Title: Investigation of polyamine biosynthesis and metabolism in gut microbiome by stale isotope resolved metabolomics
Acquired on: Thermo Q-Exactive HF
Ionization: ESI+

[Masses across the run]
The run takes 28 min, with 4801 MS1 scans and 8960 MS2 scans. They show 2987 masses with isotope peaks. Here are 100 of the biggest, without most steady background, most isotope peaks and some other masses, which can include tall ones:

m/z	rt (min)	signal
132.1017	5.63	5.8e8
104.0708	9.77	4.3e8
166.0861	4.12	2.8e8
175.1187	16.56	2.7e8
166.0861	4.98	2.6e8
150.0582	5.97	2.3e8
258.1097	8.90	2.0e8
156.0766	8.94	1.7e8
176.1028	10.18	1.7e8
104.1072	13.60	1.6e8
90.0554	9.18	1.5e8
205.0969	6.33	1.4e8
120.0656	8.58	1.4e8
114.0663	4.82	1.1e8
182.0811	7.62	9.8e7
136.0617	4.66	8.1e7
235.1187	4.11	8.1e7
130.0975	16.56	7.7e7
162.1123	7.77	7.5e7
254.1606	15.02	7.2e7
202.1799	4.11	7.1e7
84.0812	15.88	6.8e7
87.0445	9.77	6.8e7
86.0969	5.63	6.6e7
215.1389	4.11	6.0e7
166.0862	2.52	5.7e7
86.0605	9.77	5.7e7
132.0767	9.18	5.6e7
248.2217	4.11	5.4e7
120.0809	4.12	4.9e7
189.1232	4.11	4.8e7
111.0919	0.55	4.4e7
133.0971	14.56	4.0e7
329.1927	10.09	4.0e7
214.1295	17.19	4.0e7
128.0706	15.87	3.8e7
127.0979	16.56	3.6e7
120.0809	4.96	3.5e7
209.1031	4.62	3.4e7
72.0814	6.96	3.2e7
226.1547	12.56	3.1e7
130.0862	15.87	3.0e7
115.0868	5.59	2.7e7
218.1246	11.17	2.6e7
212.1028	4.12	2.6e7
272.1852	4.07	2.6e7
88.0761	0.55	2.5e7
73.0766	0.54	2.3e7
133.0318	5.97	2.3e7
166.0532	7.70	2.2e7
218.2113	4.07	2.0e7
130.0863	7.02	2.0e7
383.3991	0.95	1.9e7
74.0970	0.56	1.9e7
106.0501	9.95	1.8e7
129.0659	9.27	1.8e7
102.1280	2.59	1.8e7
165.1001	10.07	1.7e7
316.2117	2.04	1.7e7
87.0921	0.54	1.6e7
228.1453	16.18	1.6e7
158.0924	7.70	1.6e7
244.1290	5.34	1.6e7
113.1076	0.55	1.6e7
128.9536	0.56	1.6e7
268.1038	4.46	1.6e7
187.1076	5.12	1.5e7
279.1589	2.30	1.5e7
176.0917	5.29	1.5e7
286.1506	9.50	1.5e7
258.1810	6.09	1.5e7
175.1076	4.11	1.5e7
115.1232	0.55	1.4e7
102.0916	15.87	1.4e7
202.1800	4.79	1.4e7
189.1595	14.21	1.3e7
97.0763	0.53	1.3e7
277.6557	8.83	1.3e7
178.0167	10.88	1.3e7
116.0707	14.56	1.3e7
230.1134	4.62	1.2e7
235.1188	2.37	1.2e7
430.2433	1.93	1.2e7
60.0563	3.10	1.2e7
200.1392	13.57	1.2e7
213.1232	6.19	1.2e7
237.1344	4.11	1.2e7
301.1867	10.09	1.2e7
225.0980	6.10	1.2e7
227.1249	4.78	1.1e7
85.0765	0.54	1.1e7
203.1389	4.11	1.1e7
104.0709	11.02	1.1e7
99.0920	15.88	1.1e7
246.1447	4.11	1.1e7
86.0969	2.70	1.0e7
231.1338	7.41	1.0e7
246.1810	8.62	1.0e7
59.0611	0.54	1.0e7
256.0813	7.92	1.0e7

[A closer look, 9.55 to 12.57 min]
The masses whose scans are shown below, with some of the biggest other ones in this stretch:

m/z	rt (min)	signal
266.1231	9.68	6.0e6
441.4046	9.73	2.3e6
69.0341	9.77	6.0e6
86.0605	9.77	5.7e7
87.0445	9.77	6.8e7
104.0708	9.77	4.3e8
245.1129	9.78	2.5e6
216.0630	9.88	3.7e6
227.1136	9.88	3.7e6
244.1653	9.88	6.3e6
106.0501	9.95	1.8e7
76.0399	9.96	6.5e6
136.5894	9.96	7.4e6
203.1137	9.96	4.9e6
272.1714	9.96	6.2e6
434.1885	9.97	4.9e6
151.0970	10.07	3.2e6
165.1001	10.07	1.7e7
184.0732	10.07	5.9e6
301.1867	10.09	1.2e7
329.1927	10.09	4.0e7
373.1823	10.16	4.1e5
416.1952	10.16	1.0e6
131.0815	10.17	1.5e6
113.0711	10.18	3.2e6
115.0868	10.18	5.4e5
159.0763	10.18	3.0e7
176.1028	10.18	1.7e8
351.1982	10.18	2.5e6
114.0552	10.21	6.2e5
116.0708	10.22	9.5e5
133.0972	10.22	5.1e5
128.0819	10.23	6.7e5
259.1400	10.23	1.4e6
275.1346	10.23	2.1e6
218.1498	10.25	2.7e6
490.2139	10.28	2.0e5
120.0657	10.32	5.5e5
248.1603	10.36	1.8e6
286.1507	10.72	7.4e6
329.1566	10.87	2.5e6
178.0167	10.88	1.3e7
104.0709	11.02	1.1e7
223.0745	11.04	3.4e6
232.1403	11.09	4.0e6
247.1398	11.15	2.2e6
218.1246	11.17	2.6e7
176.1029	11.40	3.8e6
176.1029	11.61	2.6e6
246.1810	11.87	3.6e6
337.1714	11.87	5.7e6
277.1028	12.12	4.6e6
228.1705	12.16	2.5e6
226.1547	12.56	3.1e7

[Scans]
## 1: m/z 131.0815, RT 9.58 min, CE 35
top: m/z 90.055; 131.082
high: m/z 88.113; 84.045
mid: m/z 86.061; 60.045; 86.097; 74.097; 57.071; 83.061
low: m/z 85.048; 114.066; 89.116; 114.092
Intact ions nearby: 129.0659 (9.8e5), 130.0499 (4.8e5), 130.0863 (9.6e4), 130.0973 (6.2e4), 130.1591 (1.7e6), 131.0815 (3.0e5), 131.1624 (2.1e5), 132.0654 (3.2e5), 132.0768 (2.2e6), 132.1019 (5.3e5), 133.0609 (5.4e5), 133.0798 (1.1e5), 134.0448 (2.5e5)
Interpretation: Ion formula C5H11N2O2+; adduct and structure open. Likely class: Carboxylic acids and derivatives.
Assigned peaks: m/z 57.071 C4H9+ (loss of CH2N2O2) | m/z 60.045 C2H6NO+ (loss of C3H5NO) | m/z 83.061 C4H7N2+ (loss of CH4O2) | m/z 84.045 C4H6NO+ (loss of CH5NO) | m/z 86.061 C4H8NO+ (loss of CH3NO) | m/z 90.055 C3H8NO2+ (loss of C2H3N) | m/z 131.082 C5H11N2O2+ (precursor)

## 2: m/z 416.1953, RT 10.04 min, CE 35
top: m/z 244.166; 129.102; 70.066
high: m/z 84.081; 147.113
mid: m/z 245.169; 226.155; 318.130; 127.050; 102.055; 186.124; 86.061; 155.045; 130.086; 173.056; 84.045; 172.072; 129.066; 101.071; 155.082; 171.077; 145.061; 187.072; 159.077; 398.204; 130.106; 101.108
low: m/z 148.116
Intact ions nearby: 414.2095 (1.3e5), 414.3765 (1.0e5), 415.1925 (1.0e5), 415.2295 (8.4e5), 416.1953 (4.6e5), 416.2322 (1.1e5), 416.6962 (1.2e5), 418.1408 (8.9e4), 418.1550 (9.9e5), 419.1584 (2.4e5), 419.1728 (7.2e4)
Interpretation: Fragments with one fitting formula: 173.056 C6H9N2O4+, 172.072 C6H10N3O3+, 171.077 C7H11N2O3+, 159.077 C6H11N2O3+, 155.082 C7H11N2O2+, 155.045 C6H7N2O3+, 147.113 C6H15N2O2+, 145.061 C5H9N2O3+, 130.086 C6H12NO2+, 129.102 C6H13N2O+, 129.066 C5H9N2O2+, 127.050 C5H7N2O2+, 102.055 C4H8NO2+, 101.108 C5H13N2+, 101.071 C4H9N2O+, 86.061 C4H8NO+, 84.081 C5H10N+, 84.045 C4H6NO+, 70.066 C4H8N+. Possible markers: 84.081 (lysine or pipecolate immonium), 70.066 (proline immonium). No confident formula. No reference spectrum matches.

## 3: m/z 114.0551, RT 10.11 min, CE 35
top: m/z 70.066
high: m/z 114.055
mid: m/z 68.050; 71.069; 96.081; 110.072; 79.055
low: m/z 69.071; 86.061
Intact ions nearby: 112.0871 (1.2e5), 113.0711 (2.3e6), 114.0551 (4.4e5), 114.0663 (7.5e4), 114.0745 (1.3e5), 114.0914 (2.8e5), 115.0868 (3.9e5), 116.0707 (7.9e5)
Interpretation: Likely formula C5H7NO2 ([M+H]+, ion C5H8NO2+). Likely class: Carboxylic acids and derivatives. This scan alone may not settle the call. The spectrum may be mixed.
Structure candidates for C5H7NO2 [M+H]+, most likely first: 3,4-Dihydro-2H-pyrrole-5-carboxylic acid, O=C(O)C1=NCCC1 (39%) | not listed (61%)
Assigned peaks: m/z 68.050 C4H6N+ (loss of CH2O2) | m/z 70.066 C4H8N+ (loss of CO2) | m/z 86.061 C4H8NO+ (loss of CO) | m/z 114.055 C5H8NO2+ (precursor)

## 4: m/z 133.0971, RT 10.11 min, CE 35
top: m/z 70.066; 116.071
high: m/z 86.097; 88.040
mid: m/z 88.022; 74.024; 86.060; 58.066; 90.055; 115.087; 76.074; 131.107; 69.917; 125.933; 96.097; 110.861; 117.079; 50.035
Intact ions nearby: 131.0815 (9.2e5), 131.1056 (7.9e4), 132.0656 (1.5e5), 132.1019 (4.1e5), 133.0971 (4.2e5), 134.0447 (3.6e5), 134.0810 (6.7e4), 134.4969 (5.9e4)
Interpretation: Tentatively Proline, O=C(O)C1CCCN1 (C5H9NO2, [M+NH4]+). This ion alone may not settle the call.
Assigned peaks: m/z 58.066 C3H8N+ (loss of C2H5NO2) | m/z 70.066 C4H8N+ (loss of CH5NO2) | m/z 74.024 C2H4NO2+ (loss of C3H9N) | m/z 86.060 C4H8NO+ (loss of CH5NO) | m/z 88.040 C3H6NO2+ (loss of C2H7N) | m/z 90.055 C3H8NO2+ (loss of C2H5N) | m/z 115.087 C5H11N2O+ (loss of H2O) | m/z 116.071 C5H10NO2+ (loss of NH3)

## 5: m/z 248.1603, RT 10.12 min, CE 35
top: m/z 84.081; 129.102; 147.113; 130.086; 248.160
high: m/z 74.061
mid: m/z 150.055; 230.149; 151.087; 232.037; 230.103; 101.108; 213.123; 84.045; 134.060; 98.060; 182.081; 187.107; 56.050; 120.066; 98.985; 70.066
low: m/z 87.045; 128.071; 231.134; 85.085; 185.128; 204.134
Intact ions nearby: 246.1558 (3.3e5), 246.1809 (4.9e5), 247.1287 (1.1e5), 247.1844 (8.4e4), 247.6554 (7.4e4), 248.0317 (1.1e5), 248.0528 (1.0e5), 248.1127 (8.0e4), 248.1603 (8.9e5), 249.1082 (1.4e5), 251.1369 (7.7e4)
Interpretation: Likely formula C10H21N3O4 ([M+H]+, ion C10H22N3O4+).
Structure candidates for C10H21N3O4 [M+H]+, most likely first: Thr-Lys, CC(O)C(N)C(=O)NC(CCCCN)C(=O)O (11%) | Lysyl threonine, CC(O)C(NC(=O)C(N)CCCCN)C(=O)O (4%) | not listed (85%)
Assigned peaks: m/z 56.050 C3H6N+ | m/z 70.066 C4H8N+ | m/z 74.061 C3H8NO+ | m/z 84.045 C4H6NO+ | m/z 84.081 C5H10N+ | m/z 87.045 C4H7O2+ | m/z 98.060 C5H8NO+ | m/z 101.108 C5H13N2+ | m/z 120.066 C4H10NO3+ | m/z 128.071 C6H10NO2+ | m/z 129.102 C6H13N2O+ | m/z 130.086 C6H12NO2+ | m/z 134.060 C8H8NO+ | m/z 147.113 C6H15N2O2+ | m/z 151.087 C8H11N2O+ | m/z 185.128 C9H17N2O2+ (loss of CH5NO2) | m/z 187.107 C8H15N2O3+ (loss of C2H7NO) | m/z 204.134 C8H18N3O3+ (loss of C2H4O) | m/z 213.123 C10H17N2O3+ (loss of H2O + NH3) | m/z 231.134 C10H19N2O4+ (loss of NH3) | m/z 248.160 C10H22N3O4+ (precursor)

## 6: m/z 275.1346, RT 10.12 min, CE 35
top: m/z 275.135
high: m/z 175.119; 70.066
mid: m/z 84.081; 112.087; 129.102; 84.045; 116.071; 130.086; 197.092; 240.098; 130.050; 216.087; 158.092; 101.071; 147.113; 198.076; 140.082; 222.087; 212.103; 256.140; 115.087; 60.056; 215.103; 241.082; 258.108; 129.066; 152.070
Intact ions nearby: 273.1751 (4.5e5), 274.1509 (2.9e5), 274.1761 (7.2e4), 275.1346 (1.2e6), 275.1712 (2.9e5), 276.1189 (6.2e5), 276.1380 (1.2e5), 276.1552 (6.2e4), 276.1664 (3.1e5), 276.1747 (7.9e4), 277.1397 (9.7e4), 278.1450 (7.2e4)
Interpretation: C10H18N4O5, [M+H]+: 5-carbamimidamido-2-(3-carboxypropanoylamino)pentanoic acid or an isomer (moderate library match). N=C(N)NCCCC(NC(=O)CCC(=O)O)C(=O)O. Compound class: Carboxylic acids and derivatives.
Assigned peaks: m/z 70.066 C4H8N+ | m/z 112.087 C5H10N3+ | m/z 116.071 C5H10NO2+ | m/z 140.082 C6H10N3O+ | m/z 158.092 C6H12N3O2+ | m/z 175.119 C6H15N4O2+ | m/z 197.092 C9H13N2O3+ (loss of CH6N2O2) | m/z 198.076 C9H12NO4+ (loss of CH7N3O) | m/z 212.103 C9H14N3O3+ (loss of CH5NO2) | m/z 215.103 C9H15N2O4+ (loss of CH4N2O) | m/z 216.087 C9H14NO5+ (loss of CH5N3) | m/z 222.087 C10H12N3O3+ (loss of 2 H2O + NH3) | m/z 240.098 C10H14N3O4+ (loss of H2O + NH3) | m/z 258.108 C10H16N3O5+ (loss of NH3) | m/z 275.135 C10H19N4O5+ (precursor)

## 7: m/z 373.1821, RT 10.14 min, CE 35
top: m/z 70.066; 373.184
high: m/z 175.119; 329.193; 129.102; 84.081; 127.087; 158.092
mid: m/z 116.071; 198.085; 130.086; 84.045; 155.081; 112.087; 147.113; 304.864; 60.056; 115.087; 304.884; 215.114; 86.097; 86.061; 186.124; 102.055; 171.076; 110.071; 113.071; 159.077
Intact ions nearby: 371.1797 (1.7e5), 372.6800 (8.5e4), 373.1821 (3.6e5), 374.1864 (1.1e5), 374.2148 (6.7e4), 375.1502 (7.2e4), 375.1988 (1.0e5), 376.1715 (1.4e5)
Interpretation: Precursor loses CO2 to 329.193. Fragments with one fitting formula: 171.076 C7H11N2O3+, 159.077 C6H11N2O3+, 158.092 C6H12N3O2+, 155.081 C7H11N2O2+, 147.113 C6H15N2O2+, 130.086 C6H12NO2+, 129.102 C6H13N2O+, 127.087 C6H11N2O+, 116.071 C5H10NO2+, 115.087 C5H11N2O+, 113.071 C5H9N2O+, 112.087 C5H10N3+, 110.071 C5H8N3+, 102.055 C4H8NO2+, 86.097 C5H12N+, 86.061 C4H8NO+, 84.081 C5H10N+, 84.045 C4H6NO+, 70.066 C4H8N+. Possible markers: 84.081 (lysine or pipecolate immonium), 84.045 (glutamate or glutamine fragment), 70.066 (proline immonium). No confident formula. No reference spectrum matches.

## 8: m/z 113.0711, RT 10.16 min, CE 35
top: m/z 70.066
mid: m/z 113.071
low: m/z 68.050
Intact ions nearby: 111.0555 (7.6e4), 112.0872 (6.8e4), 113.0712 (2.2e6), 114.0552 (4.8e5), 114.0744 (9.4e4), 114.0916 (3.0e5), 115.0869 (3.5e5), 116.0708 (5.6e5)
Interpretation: Ion formula C5H9N2O+; adduct and structure open. Possibly formed in the source.
Assigned peaks: m/z 68.050 C4H6N+ (loss of CH3NO) | m/z 70.066 C4H8N+ (loss of HNCO) | m/z 113.071 C5H9N2O+ (precursor)

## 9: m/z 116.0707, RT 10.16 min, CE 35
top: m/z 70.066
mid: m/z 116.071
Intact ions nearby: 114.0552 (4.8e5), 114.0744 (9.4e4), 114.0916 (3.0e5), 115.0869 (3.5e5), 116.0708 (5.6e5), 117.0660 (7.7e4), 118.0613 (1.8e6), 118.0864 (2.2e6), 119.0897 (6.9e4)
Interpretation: Ion formula C5H10NO2+; adduct and structure open. Likely class: Carboxylic acids and derivatives. Possibly formed in the source.
Assigned peaks: m/z 70.066 C4H8N+ (loss of CH2O2) | m/z 116.071 C5H10NO2+ (precursor)

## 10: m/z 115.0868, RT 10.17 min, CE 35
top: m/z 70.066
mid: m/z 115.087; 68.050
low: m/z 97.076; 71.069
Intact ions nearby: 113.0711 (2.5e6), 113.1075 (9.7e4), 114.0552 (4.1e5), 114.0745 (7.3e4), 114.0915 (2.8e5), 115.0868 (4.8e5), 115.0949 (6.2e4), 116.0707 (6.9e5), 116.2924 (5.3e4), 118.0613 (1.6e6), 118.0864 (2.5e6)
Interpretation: Likely formula C5H10N2O ([M+H]+, ion C5H11N2O+). This scan alone may not settle the call.
Structure candidates, most likely first: 3-aminopiperidin-2-one, NC1CCCNC1=O as [M+H]+ (21%) | Ornithine, NCCCC(N)C(=O)O as [M+H-H2O]+ (16%) | prolinamide, NC(=O)C1CCCN1 as [M+H]+ (10%) | not listed (53%)
Assigned peaks: m/z 68.050 C4H6N+ (loss of CH5NO) | m/z 70.066 C4H8N+ (loss of CH3NO) | m/z 97.076 C5H9N2+ (loss of H2O) | m/z 115.087 C5H11N2O+ (precursor)

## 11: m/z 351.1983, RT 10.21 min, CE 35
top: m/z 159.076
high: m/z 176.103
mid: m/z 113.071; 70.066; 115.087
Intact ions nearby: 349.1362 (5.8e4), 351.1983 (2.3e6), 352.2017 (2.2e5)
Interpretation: Ion formula C12H27N6O6+; adduct and structure open. Likely class: Carboxylic acids and derivatives.
Assigned peaks: m/z 70.066 C4H8N+ | m/z 113.071 C5H9N2O+ | m/z 115.087 C5H11N2O+ | m/z 159.076 C6H11N2O3+ | m/z 176.103 C6H14N3O3+

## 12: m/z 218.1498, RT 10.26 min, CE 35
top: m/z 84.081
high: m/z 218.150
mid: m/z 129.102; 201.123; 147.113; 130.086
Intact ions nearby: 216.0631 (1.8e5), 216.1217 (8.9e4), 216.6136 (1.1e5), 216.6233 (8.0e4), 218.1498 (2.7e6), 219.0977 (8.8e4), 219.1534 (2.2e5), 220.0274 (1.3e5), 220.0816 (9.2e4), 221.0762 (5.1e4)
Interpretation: Ion formula C9H20N3O3+; adduct and structure open. Likely class: Carboxylic acids and derivatives.
Assigned peaks: m/z 84.081 C5H10N+ | m/z 129.102 C6H13N2O+ (loss of C3H7NO2) | m/z 130.086 C6H12NO2+ (loss of C3H8N2O) | m/z 147.113 C6H15N2O2+ (loss of C3H5NO) | m/z 201.123 C9H17N2O3+ (loss of NH3) | m/z 218.150 C9H20N3O3+ (precursor)

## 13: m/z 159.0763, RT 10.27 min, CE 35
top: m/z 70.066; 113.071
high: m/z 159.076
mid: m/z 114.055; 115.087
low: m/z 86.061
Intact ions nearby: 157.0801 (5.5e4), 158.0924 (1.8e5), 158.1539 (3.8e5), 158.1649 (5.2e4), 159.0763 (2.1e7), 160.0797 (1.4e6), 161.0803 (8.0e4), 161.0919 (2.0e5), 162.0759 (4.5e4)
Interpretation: Ion formula C6H11N2O3+; adduct and structure open. Likely class: Carboxylic acids and derivatives.
Assigned peaks: m/z 70.066 C4H8N+ (loss of C2H3NO3) | m/z 86.061 C4H8NO+ (loss of C2H3NO2) | m/z 113.071 C5H9N2O+ (loss of CH2O2) | m/z 114.055 C5H8NO2+ (loss of CH3NO) | m/z 115.087 C5H11N2O+ (loss of CO2) | m/z 159.076 C6H11N2O3+ (precursor)

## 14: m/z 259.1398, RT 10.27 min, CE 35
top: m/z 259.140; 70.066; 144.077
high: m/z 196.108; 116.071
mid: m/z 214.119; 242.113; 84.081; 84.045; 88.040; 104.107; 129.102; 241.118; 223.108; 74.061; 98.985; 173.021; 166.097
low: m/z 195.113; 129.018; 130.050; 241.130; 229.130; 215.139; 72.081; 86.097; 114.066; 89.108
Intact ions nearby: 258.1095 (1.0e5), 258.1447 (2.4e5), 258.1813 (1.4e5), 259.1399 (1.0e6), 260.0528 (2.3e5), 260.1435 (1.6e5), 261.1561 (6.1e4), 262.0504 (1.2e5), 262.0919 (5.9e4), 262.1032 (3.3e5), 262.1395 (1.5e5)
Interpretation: Ion formula C10H19N4O4+; adduct and structure open. Likely class: Carboxylic acids and derivatives.
Assigned peaks: m/z 70.066 C4H8N+ | m/z 72.081 C4H10N+ | m/z 74.061 C3H8NO+ | m/z 84.045 C4H6NO+ | m/z 84.081 C5H10N+ | m/z 86.097 C5H12N+ | m/z 88.040 C3H6NO2+ | m/z 89.108 C4H13N2+ | m/z 104.107 C5H14NO+ | m/z 114.066 C4H8N3O+ | m/z 116.071 C5H10NO2+ | m/z 129.018 C5H5O4+ | m/z 129.102 C6H13N2O+ | m/z 130.050 C5H8NO3+ | m/z 144.077 C5H10N3O2+ | m/z 166.097 C8H12N3O+ (loss of C2H7NO3) | m/z 196.108 C9H14N3O2+ (loss of CH5NO2) | m/z 214.119 C9H16N3O3+ (loss of CH3NO) | m/z 229.130 C9H17N4O3+ (loss of CH2O) | m/z 241.130 C10H17N4O3+ (loss of H2O) | m/z 242.113 C10H16N3O4+ (loss of NH3) | m/z 259.140 C10H19N4O4+ (precursor)

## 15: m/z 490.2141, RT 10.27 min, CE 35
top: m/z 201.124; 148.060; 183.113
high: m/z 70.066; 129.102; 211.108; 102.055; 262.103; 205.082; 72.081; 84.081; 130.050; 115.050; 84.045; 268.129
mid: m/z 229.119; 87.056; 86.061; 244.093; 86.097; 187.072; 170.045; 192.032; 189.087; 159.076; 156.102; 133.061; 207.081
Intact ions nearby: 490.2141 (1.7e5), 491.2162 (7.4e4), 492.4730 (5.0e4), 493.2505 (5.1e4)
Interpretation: Likely formula C19H31N5O10 ([M+H]+, ion C19H32N5O10+). Likely class: Polypeptides.
Structure candidates for C19H31N5O10 [M+H]+, most likely first: CC(C)C(NC(=O)C(N)CCC(=O)O)C(=O)NCC(=O)NCC(=O)NC(CCC(=O)O)C(=O)O (in silico) (18%) | not listed (82%)
Assigned peaks: m/z 70.066 C4H8N+ | m/z 72.081 C4H10N+ | m/z 84.045 C4H6NO+ | m/z 84.081 C5H10N+ | m/z 86.061 C4H8NO+ | m/z 86.097 C5H12N+ | m/z 87.056 C3H7N2O+ | m/z 102.055 C4H8NO2+ | m/z 115.050 C4H7N2O2+ | m/z 129.102 C6H13N2O+ | m/z 130.050 C5H8NO3+ | m/z 133.061 C4H9N2O3+ | m/z 148.060 C5H10NO4+ | m/z 156.102 C8H14NO2+ | m/z 159.076 C6H11N2O3+ | m/z 170.045 C7H8NO4+ | m/z 183.113 C9H15N2O2+ | m/z 187.072 C7H11N2O4+ | m/z 189.087 C7H13N2O4+ | m/z 201.124 C9H17N2O3+ | m/z 205.082 C7H13N2O5+ | m/z 207.081 C15H11O+ | m/z 211.108 C10H15N2O3+ | m/z 229.119 C10H17N2O4+ | m/z 244.093 C9H14N3O5+ | m/z 262.103 C9H16N3O6+ | m/z 268.129 C12H18N3O4+

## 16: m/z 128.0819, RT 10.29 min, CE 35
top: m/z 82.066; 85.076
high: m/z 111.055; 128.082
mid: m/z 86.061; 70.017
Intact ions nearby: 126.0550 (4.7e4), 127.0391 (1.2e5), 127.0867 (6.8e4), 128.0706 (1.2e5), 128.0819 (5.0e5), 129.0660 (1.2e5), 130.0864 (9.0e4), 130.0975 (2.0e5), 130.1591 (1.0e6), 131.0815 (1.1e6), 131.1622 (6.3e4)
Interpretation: Ion formula C5H10N3O+; adduct and structure open.
Assigned peaks: m/z 85.076 C4H9N2+ (loss of HNCO) | m/z 86.061 C4H8NO+ (loss of CH2N2) | m/z 111.055 C5H7N2O+ (loss of NH3) | m/z 128.082 C5H10N3O+ (precursor)

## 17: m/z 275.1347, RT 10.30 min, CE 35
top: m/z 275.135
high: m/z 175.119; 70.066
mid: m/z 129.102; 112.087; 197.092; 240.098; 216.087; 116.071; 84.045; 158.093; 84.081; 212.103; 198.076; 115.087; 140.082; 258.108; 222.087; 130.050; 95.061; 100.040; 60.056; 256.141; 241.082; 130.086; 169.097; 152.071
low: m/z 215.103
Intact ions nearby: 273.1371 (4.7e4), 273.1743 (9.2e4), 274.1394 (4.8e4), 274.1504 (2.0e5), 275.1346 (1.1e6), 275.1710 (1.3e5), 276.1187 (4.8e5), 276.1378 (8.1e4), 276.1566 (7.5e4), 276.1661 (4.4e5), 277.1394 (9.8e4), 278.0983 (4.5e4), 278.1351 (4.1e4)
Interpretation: Level 3: C10H18N4O5 | [M+H]+ | 5-carbamimidamido-2-(3-carboxypropanoylamino)pentanoic acid or isomer | N=C(N)NCCCC(NC(=O)CCC(=O)O)C(=O)O. Compound class: Organic acids and derivatives > Carboxylic acids and derivatives.
Assigned peaks: m/z 70.066 C4H8N+ | m/z 95.061 C5H7N2+ | m/z 112.087 C5H10N3+ | m/z 116.071 C5H10NO2+ | m/z 140.082 C6H10N3O+ | m/z 158.093 C6H12N3O2+ | m/z 175.119 C6H15N4O2+ | m/z 197.092 C9H13N2O3+ (loss of CH6N2O2) | m/z 198.076 C9H12NO4+ (loss of CH7N3O) | m/z 212.103 C9H14N3O3+ (loss of CH5NO2) | m/z 215.103 C9H15N2O4+ (loss of CH4N2O) | m/z 216.087 C9H14NO5+ (loss of CH5N3) | m/z 222.087 C10H12N3O3+ (loss of 2 H2O + NH3) | m/z 240.098 C10H14N3O4+ (loss of H2O + NH3) | m/z 258.108 C10H16N3O5+ (loss of NH3) | m/z 275.135 C10H19N4O5+ (precursor)

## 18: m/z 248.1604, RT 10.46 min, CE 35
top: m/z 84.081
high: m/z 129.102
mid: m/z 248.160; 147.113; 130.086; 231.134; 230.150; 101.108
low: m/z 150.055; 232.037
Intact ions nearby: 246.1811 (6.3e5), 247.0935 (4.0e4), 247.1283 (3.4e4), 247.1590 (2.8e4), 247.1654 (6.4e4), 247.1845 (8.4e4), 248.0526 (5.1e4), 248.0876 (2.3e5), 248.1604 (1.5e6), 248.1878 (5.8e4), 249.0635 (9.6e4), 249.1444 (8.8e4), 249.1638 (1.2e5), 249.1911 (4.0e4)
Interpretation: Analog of Lysyl-serine (NCCCCC(N)C(=O)NC(CO)C(=O)O); mass difference +14.0157, +CH2. That gives C10H21N3O4 ([M+H]+). Suggests one more CH2 (methylated form or homolog). The formula is firmer than the structure.
Assigned peaks: m/z 84.081 C5H10N+ | m/z 101.108 C5H13N2+ | m/z 129.102 C6H13N2O+ | m/z 130.086 C6H12NO2+ | m/z 147.113 C6H15N2O2+ | m/z 230.150 C10H20N3O3+ (loss of H2O) | m/z 231.134 C10H19N2O4+ (loss of NH3) | m/z 248.160 C10H22N3O4+ (precursor)

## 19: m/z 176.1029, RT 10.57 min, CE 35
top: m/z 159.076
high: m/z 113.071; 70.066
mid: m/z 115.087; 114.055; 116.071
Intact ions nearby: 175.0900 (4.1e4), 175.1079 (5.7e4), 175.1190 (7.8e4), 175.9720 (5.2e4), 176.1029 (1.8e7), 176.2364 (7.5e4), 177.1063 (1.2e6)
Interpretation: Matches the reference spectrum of Citrulline. Formula C6H13N3O3, ion [M+H]+, structure NC(=O)NCCCC(N)C(=O)O.
Assigned peaks: m/z 70.066 C4H8N+ | m/z 113.071 C5H9N2O+ (loss of CH5NO2) | m/z 114.055 C5H8NO2+ (loss of CH6N2O) | m/z 115.087 C5H11N2O+ (loss of CH3NO2) | m/z 116.071 C5H10NO2+ (piece *CCCC(N)C(=O)O) | m/z 159.076 C6H11N2O3+ (loss of NH3)

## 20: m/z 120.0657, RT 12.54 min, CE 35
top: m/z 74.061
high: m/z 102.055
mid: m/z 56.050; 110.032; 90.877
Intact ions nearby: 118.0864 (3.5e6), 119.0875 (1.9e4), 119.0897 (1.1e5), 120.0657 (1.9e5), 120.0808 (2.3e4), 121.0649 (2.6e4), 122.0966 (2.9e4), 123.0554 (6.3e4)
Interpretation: Likely formula C4H9NO3 ([M+H]+, ion C4H10NO3+). Likely class: Carboxylic acids and derivatives.
Structure candidates for C4H9NO3 [M+H]+, most likely first: threonine, CC(O)C(N)C(=O)O (30%) | alpha-Methylserine, CC(N)(CO)C(=O)O (6%) | N-Methylserine, CNC(CO)C(=O)O (5%) | Homoserine, NC(CCO)C(=O)O (4%) | 2-(ethylamino)-2-hydroxyacetic acid, CCNC(O)C(=O)O (3%) | not listed (52%)
Assigned peaks: m/z 56.050 C3H6N+ (loss of CH2O2 + H2O) | m/z 74.061 C3H8NO+ (loss of CH2O2) | m/z 102.055 C4H8NO2+ (loss of H2O)

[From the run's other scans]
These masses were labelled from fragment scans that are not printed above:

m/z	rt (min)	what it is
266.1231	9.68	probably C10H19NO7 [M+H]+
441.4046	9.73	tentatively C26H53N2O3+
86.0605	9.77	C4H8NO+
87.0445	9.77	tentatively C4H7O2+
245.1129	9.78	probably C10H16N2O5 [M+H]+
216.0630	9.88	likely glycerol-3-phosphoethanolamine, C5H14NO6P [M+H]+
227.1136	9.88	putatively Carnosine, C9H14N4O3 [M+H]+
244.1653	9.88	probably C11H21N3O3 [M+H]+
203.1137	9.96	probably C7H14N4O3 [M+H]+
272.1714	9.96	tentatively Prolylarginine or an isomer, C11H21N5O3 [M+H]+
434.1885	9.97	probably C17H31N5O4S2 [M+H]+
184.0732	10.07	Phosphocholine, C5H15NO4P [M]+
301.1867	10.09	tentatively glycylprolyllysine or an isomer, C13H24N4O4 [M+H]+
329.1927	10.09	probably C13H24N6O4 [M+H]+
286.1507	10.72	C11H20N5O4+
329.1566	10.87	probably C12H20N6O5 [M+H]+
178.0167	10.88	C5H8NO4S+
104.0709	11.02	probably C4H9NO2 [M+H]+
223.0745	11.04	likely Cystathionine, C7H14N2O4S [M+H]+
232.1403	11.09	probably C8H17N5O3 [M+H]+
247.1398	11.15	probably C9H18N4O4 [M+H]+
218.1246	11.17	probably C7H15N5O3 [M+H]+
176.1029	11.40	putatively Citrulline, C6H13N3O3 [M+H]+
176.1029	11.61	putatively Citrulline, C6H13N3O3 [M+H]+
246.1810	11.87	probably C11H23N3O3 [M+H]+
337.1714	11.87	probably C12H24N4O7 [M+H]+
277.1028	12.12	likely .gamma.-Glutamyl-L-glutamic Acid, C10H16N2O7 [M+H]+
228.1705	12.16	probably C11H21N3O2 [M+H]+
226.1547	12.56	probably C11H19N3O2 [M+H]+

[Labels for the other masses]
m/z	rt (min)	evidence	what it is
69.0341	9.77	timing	probably [M+H-H2O]+ of the molecule that gives 87.0445 (tentatively C4H6O2)
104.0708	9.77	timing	probably [M+NH4]+ of the molecule that gives 87.0445 (tentatively C4H6O2)
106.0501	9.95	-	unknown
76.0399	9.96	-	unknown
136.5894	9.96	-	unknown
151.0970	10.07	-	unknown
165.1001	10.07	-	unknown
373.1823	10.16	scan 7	unknown
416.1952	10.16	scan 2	unknown
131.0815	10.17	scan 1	C5H11N2O2+
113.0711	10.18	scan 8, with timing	C5H9N2O+, probably an in-source fragment of the molecule that gives 176.1028 (putatively Citrulline)
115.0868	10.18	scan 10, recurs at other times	probably C5H10N2O [M+H]+ (perhaps background, or a peak's tail)
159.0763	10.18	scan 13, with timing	probably [M+H-NH3]+ of the molecule that gives 176.1028 (putatively Citrulline)
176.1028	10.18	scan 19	putatively Citrulline, C6H13N3O3 [M+H]+
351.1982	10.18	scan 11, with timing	probably [2M+H]+ of the molecule that gives 176.1028 (putatively Citrulline)
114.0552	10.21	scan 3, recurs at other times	probably C5H7NO2 [M+H]+ (the spectrum may be mixed) (perhaps background, or a peak's tail)
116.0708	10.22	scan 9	C5H10NO2+
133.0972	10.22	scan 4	tentatively Proline, C5H9NO2 [M+NH4]+
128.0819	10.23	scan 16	C5H10N3O+
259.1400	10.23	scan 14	C10H19N4O4+
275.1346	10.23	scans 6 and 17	tentatively 5-carbamimidamido-2-(3-carboxypropanoylamino)pentanoic acid or an isomer, C10H18N4O5 [M+H]+
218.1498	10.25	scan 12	C9H20N3O3+
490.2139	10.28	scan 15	probably C19H31N5O10 [M+H]+
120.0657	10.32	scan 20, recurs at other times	probably C4H9NO3 [M+H]+ (perhaps background, or a peak's tail)
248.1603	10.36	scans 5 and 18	probably C10H21N3O4 [M+H]+

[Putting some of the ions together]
- At 9.77 min, 3 masses probably come from one molecule, C4H6O2: 87.0445 [M+H]+, 104.0708 [M+NH4]+ and 69.0341 [M+H-H2O]+.
- At 10.18 min, 4 masses probably come from one molecule, putatively Citrulline (C6H13N3O3): 176.1028 [M+H]+, 351.1982 [2M+H]+, 159.0763 [M+H-NH3]+ and 113.0711 fragment.